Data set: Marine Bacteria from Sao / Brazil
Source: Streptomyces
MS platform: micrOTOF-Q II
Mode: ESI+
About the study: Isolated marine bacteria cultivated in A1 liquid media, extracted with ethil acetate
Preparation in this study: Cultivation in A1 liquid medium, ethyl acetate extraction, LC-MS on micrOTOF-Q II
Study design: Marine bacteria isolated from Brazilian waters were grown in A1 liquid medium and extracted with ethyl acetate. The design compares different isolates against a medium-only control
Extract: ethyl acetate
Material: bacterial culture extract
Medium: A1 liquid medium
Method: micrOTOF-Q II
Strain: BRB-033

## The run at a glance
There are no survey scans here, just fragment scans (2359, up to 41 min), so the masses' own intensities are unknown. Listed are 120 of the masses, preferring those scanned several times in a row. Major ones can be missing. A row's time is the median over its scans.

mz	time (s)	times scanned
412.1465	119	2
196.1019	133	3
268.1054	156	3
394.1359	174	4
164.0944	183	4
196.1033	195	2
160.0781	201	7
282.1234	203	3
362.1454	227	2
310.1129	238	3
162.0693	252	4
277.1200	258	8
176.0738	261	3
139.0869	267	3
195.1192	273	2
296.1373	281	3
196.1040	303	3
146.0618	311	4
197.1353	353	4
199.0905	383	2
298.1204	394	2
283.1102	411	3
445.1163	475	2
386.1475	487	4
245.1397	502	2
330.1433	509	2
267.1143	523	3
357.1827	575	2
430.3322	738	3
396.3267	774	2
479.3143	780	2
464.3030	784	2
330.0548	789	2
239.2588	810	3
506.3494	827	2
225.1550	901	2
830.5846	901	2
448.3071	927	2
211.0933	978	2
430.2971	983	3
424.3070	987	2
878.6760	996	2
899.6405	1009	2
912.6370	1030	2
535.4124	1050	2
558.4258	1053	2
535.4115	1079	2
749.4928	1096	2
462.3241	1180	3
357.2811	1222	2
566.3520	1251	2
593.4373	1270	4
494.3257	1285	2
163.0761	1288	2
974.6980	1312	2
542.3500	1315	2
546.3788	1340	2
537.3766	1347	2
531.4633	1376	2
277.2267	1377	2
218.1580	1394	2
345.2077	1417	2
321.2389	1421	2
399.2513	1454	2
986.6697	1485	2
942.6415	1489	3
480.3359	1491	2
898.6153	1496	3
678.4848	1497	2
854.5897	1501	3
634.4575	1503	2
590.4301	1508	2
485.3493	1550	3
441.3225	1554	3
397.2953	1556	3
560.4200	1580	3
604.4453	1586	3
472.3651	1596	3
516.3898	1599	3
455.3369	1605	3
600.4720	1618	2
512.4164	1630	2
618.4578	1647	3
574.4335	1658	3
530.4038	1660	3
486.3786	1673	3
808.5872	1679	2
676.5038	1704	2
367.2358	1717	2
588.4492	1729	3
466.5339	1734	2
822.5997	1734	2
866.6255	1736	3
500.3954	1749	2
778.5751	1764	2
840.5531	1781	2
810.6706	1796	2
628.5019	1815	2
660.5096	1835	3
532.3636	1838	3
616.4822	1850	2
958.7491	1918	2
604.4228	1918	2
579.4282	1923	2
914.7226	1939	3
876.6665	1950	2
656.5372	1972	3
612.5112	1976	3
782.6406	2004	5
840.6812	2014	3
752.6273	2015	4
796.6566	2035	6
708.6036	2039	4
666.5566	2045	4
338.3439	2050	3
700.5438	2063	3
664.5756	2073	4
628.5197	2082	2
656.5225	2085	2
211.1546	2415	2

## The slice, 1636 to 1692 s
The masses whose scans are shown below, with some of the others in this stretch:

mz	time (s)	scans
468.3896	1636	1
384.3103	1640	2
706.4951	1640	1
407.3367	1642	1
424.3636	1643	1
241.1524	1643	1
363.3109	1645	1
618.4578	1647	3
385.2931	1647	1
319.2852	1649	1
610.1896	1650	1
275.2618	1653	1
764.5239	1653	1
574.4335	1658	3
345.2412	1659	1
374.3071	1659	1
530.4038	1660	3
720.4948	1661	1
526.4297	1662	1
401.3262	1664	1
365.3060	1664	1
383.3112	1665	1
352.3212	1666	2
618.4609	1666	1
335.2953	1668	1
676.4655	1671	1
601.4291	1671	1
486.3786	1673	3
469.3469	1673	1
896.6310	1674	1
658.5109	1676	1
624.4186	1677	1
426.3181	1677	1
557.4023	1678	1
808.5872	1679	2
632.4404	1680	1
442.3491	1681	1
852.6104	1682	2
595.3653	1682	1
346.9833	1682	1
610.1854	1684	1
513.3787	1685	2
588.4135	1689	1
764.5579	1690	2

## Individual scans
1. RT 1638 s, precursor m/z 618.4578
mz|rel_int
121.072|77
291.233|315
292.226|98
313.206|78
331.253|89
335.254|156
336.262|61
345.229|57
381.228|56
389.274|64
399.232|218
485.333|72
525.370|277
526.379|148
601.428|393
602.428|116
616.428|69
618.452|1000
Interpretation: Best ion formula, uncertain: C33H64NO9+. A better scan would help confirm this.
Peaks:
- 618.452 C33H64NO9+ (precursor)
- 602.428 C32H60NO9+ (CH4 lost)
- 601.428 C33H61O9+ (NH3 lost)
- 525.370 C30H53O7+
- 345.229 C18H33O6+
- 335.254 C21H35O3+
- 292.226 C18H30NO2+
- 291.233 C19H31O2+

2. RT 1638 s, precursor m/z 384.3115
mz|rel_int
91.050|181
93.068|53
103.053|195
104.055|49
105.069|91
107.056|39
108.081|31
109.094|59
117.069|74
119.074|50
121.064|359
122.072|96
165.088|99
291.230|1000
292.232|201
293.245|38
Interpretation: C22H42NO4+; most likely C22H38O4 as [M+NH4]+. No structure assigned.
Peaks:
- 291.230 C19H31O2+
- 121.064 C8H9O+
- 117.069 C9H9+
- 105.069 C8H9+
- 103.053 C8H7+
- 93.068 C7H9+
Possible structures for C22H38O4 [M+NH4]+ (probability):
- 1-[2-[2-(2-methoxyethoxy)ethoxy]ethoxy]-4-nonylbenzene, CCCCCCCCCc1ccc(OCCOCCOCCOC)cc1 (0.46)
- none of these (0.54)

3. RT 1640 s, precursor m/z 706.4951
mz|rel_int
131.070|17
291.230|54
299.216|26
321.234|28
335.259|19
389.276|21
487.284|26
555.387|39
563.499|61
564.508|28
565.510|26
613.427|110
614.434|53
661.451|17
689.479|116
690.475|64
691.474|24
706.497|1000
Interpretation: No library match. No formula scored well.

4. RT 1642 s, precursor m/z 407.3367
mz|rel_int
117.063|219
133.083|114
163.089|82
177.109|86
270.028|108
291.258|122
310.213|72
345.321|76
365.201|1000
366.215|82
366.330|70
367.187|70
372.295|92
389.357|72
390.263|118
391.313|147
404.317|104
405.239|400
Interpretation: Composition C22H47O6+; not identified further. Another ion of the same compound would help confirm this. Some main peaks are unassigned, so the spectrum may be mixed.

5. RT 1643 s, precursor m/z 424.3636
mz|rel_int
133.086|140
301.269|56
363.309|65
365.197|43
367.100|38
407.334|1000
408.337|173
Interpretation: [M+NH4]+ of C22H46O6; a weak lead is Laureth-5, CCCCCCCCCCCCOCCOCCOCCOCCOCCO or something close to it.
Peaks:
- 407.334 C22H47O6+ (NH3 lost)
- 363.309 C20H43O5+ (C2H7NO lost)

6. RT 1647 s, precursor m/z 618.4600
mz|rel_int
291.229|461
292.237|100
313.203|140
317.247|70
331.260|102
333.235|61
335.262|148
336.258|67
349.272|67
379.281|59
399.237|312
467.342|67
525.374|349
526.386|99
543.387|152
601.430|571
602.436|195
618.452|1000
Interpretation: Best ion formula, uncertain: C33H64NO9+.
Peaks:
- 618.452 C33H64NO9+ (precursor)
- 601.430 C33H61O9+ (NH3 lost)
- 543.387 C30H55O8+ (C3H9NO lost)
- 525.374 C30H53O7+
- 331.260 C22H35O2+
- 317.247 C21H33O2+
- 291.229 C19H31O2+

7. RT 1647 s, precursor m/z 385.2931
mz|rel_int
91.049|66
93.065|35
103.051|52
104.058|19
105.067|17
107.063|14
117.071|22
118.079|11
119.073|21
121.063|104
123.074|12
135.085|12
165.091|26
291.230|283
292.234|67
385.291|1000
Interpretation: Composition C20H42NaO5+; not identified further. Another ion of the same compound would help confirm this.

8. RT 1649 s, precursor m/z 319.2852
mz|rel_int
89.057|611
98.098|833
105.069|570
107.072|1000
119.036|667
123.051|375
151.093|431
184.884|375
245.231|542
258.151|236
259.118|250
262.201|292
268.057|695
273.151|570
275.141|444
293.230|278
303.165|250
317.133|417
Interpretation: Best ion formula, uncertain: C18H39O4+. This spectrum alone may not be enough to confirm it. Some main peaks are unassigned, so the spectrum may be mixed.

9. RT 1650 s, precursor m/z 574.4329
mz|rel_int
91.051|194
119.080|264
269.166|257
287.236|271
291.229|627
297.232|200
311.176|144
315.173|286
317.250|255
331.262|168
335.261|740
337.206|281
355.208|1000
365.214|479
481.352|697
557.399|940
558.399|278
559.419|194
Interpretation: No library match. No formula scored well. Losses from the precursor: NH3 to 557.399.

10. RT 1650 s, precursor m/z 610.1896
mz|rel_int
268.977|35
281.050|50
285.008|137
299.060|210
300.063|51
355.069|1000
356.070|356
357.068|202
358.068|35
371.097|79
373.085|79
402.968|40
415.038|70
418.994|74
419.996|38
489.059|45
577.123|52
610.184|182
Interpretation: Likely siloxane background ion.

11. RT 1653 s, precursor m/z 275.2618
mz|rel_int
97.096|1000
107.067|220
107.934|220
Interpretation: Best ion formula, uncertain: C16H35O3+. A better scan would help confirm this.

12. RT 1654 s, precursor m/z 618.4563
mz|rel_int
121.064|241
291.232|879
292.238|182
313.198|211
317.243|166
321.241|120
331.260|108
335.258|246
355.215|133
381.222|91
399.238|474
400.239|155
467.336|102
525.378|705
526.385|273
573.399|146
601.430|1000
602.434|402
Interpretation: C33H64NO9+; most likely C33H60O9 as [M+NH4]+. No structure assigned.
Peaks:
- 601.430 C33H61O9+ (NH3 lost)
- 573.399 C31H57O9+ (C2H7N lost)
- 525.378 C30H53O7+
- 335.258 C21H35O3+
- 331.260 C22H35O2+
- 321.241 C20H33O3+
- 317.243 C21H33O2+
- 313.198 C17H29O5+
- 291.232 C19H31O2+
- 121.064 C8H9O+

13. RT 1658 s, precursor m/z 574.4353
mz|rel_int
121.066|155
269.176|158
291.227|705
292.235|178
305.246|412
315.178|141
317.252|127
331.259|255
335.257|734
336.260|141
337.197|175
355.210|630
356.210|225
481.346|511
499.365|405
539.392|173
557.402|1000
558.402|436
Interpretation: Best ion formula, uncertain: C31H60NO8+.
Peaks:
- 557.402 C31H57O8+ (NH3 lost)
- 539.392 C31H55O7+ (H2O + NH3 lost)
- 499.365 C28H51O7+ (C3H9NO lost)
- 481.346 C28H49O6+
- 315.178 C16H27O6+
- 305.246 C20H33O2+
- 291.227 C19H31O2+

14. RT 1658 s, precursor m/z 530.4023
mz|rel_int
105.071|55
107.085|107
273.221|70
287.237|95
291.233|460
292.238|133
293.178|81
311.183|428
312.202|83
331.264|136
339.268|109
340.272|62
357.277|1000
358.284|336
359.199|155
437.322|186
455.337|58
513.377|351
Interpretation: Best ion formula, uncertain: C29H56NO7+. A better scan would help confirm this. Some main peaks are unassigned, so the spectrum may be mixed.

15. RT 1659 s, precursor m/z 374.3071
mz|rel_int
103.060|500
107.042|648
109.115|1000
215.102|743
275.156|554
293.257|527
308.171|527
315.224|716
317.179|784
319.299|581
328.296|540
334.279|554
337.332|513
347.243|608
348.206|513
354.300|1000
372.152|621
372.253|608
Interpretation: Best ion formula, uncertain: C22H41NNaO2+. Another ion of the same compound would help confirm this.

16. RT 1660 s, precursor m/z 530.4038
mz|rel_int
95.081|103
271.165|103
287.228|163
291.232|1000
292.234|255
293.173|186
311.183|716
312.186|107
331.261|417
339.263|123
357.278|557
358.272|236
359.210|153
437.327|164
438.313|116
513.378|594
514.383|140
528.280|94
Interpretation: Best ion formula, uncertain: C29H56NO7+. A better scan would help confirm this.

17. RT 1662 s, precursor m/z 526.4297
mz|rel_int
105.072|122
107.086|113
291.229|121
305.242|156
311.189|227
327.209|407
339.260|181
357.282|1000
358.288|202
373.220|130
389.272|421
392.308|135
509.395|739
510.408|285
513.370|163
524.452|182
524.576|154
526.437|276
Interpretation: Best ion formula, uncertain: C27H60NO8+. A better scan would help confirm this.

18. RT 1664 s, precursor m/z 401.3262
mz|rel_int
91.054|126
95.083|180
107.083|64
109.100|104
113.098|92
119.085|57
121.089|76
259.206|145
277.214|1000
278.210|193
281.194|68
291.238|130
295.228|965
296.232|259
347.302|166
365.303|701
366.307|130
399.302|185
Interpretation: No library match. No formula scored well. Losses from the precursor: 2 H2O to 365.303. Fragments with one fitting formula: 91.054 C7H7+.

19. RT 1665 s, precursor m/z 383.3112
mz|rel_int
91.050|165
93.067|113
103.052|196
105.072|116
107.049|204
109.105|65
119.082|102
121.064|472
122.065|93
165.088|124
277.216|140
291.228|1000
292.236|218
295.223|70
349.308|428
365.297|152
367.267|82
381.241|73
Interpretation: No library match. No formula scored well. Losses from the precursor: H2O to 365.297.

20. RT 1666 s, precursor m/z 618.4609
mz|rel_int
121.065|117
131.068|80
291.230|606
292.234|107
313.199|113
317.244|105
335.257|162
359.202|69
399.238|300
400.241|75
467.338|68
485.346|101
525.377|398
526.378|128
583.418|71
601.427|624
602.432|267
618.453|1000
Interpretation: C33H64NO9+; most likely C33H60O9 as [M+NH4]+. No structure assigned.
Peaks:
- 618.453 C33H64NO9+ (precursor)
- 601.427 C33H61O9+ (NH3 lost)
- 583.418 C33H59O8+ (H2O + NH3 lost)
- 525.377 C30H53O7+
- 485.346 C27H49O7+ (C6H15NO2 lost)
- 359.202 C18H31O7+
- 335.257 C21H35O3+
- 317.244 C21H33O2+
- 313.199 C17H29O5+
- 291.230 C19H31O2+
- 131.068 C6H11O3+
- 121.065 C8H9O+

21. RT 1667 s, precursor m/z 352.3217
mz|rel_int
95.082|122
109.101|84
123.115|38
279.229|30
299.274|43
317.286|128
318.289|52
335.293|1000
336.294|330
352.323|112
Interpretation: Composition C22H42NO2+; not identified further.
Peaks:
- 352.323 C22H42NO2+ (precursor)
- 335.293 C22H39O2+ (NH3 lost)
- 299.274 C22H35+ (2 H2O + NH3 lost)
- 109.101 C8H13+

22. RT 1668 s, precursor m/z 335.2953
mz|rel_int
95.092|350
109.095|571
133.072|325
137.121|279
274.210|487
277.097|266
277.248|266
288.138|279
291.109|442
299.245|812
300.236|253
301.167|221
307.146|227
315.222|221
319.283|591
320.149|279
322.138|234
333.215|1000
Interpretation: Best ion formula, uncertain: C22H39O2+. Another ion of the same compound would help confirm this. Some main peaks are unassigned, so the spectrum may be mixed.

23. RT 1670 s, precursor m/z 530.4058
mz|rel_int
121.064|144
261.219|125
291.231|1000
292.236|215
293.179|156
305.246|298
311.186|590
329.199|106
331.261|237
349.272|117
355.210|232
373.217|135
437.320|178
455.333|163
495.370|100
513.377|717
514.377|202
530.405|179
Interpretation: Best ion formula, uncertain: C29H56NO7+.
Peaks:
- 530.405 C29H56NO7+ (precursor)
- 513.377 C29H53O7+ (NH3 lost)
- 495.370 C29H51O6+ (H2O + NH3 lost)
- 455.333 C26H47O6+ (C3H9NO lost)
- 437.320 C26H45O5+
- 373.217 C19H33O7+ (C10H23N lost)
- 291.231 C19H31O2+
- 261.219 C18H29O+
- 121.064 C8H9O+

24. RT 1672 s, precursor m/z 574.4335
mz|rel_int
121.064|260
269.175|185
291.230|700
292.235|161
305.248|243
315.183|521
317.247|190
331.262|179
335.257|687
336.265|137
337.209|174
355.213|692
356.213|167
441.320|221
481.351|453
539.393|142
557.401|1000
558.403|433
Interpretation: Best ion formula, uncertain: C31H60NO8+.
Peaks:
- 557.401 C31H57O8+ (NH3 lost)
- 539.393 C31H55O7+ (H2O + NH3 lost)
- 481.351 C28H49O6+
- 441.320 C25H45O6+ (C6H15NO2 lost)
- 305.248 C20H33O2+
- 291.230 C19H31O2+
- 269.175 C15H25O4+
- 121.064 C8H9O+

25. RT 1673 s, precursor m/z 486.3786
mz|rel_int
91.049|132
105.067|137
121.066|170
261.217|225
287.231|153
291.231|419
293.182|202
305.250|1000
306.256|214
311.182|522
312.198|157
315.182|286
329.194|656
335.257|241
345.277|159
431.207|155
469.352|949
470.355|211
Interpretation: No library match. No formula scored well. Losses from the precursor: NH3 to 469.352.

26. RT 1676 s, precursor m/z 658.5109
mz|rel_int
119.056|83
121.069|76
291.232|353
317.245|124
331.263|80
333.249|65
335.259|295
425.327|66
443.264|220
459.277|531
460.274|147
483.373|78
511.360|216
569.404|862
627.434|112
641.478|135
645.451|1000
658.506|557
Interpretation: Best ion formula, uncertain: C33H72NO11+. This spectrum alone may not be enough to confirm it.
Peaks:
- 658.506 C33H72NO11+ (precursor)
- 641.478 C33H69O11+ (NH3 lost)
- 460.274 C19H42NO11+ (C14H30 lost)
- 459.277 C20H43O11+ (C13H29N lost)
- 331.263 C22H35O2+
- 317.245 C21H33O2+
- 291.232 C19H31O2+

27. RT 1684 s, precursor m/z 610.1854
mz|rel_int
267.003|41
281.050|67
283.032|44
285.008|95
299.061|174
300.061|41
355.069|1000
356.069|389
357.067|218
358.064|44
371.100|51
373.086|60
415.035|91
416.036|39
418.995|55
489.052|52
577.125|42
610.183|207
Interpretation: Likely siloxane background ion.

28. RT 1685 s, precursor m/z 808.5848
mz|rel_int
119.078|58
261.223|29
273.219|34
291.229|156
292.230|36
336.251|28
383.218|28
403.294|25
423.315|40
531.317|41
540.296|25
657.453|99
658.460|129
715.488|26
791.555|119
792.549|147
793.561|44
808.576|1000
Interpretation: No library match. No formula scored well. Losses from the precursor: NH3 to 791.555.

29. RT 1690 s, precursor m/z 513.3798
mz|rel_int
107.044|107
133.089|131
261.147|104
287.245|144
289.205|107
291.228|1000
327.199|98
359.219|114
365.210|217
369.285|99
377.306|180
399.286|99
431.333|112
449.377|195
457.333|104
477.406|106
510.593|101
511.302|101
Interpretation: Best ion formula, uncertain: C29H53O7+. Another ion of the same compound would help confirm this.

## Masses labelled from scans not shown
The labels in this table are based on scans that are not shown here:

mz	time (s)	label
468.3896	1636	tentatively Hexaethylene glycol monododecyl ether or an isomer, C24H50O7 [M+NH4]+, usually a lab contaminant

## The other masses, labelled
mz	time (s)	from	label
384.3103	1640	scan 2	probably C22H38O4 [M+NH4]+, in a PEG-type series, so probably a contaminant
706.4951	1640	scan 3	unlabelled
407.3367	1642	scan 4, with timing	probably [M+H]+ of the molecule that gives 424.3636 (tentatively Laureth-5 or an isomer), usually a lab contaminant
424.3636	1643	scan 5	tentatively Laureth-5 or an isomer, C22H46O6 [M+NH4]+, usually a lab contaminant
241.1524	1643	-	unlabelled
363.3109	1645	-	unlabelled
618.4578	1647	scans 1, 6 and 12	probably C33H60O9 [M+NH4]+, in a PEG-type series, so probably a contaminant
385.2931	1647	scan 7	probably C20H42NaO5+
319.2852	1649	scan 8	tentatively C18H39O4+ (the spectrum may be mixed)
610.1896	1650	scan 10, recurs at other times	probably a siloxane background ion (perhaps background, or a peak's tail)
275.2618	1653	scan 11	tentatively C16H35O3+
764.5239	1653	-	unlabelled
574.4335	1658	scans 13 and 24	tentatively C31H60NO8+, in a PEG-type series, so probably a contaminant
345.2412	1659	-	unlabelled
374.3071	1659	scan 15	tentatively C22H41NNaO2+
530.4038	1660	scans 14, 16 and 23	tentatively C29H56NO7+ (the spectrum may be mixed), in a PEG-type series, so probably a contaminant
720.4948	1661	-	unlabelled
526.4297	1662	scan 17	tentatively C27H60NO8+
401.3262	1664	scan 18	unlabelled
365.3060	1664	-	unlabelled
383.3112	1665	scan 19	unlabelled
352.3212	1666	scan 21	C22H42NO2+
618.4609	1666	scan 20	probably C33H60O9 [M+NH4]+, in a PEG-type series, so probably a contaminant
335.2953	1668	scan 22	tentatively C22H39O2+ (the spectrum may be mixed)
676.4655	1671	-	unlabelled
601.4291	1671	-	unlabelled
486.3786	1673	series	probably a PEG-type polymer or detergent, one of a series with steps of C2H4O
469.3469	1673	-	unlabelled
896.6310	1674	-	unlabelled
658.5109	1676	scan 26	tentatively C33H72NO11+
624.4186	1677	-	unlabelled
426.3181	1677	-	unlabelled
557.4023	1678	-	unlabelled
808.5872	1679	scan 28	unlabelled
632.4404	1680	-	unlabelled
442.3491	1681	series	probably a PEG-type polymer or detergent, one of a series with steps of C2H4O
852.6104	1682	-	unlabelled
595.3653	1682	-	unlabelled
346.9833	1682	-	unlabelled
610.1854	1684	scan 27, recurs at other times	probably a siloxane background ion (perhaps background, or a peak's tail)
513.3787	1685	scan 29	tentatively C29H53O7+
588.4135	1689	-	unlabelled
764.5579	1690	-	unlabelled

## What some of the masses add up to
- At 1643 s, 2 masses probably come from one molecule, tentatively Laureth-5 or an isomer (C22H46O6), usually a lab contaminant: 424.3636 [M+NH4]+ and 407.3367 [M+H]+.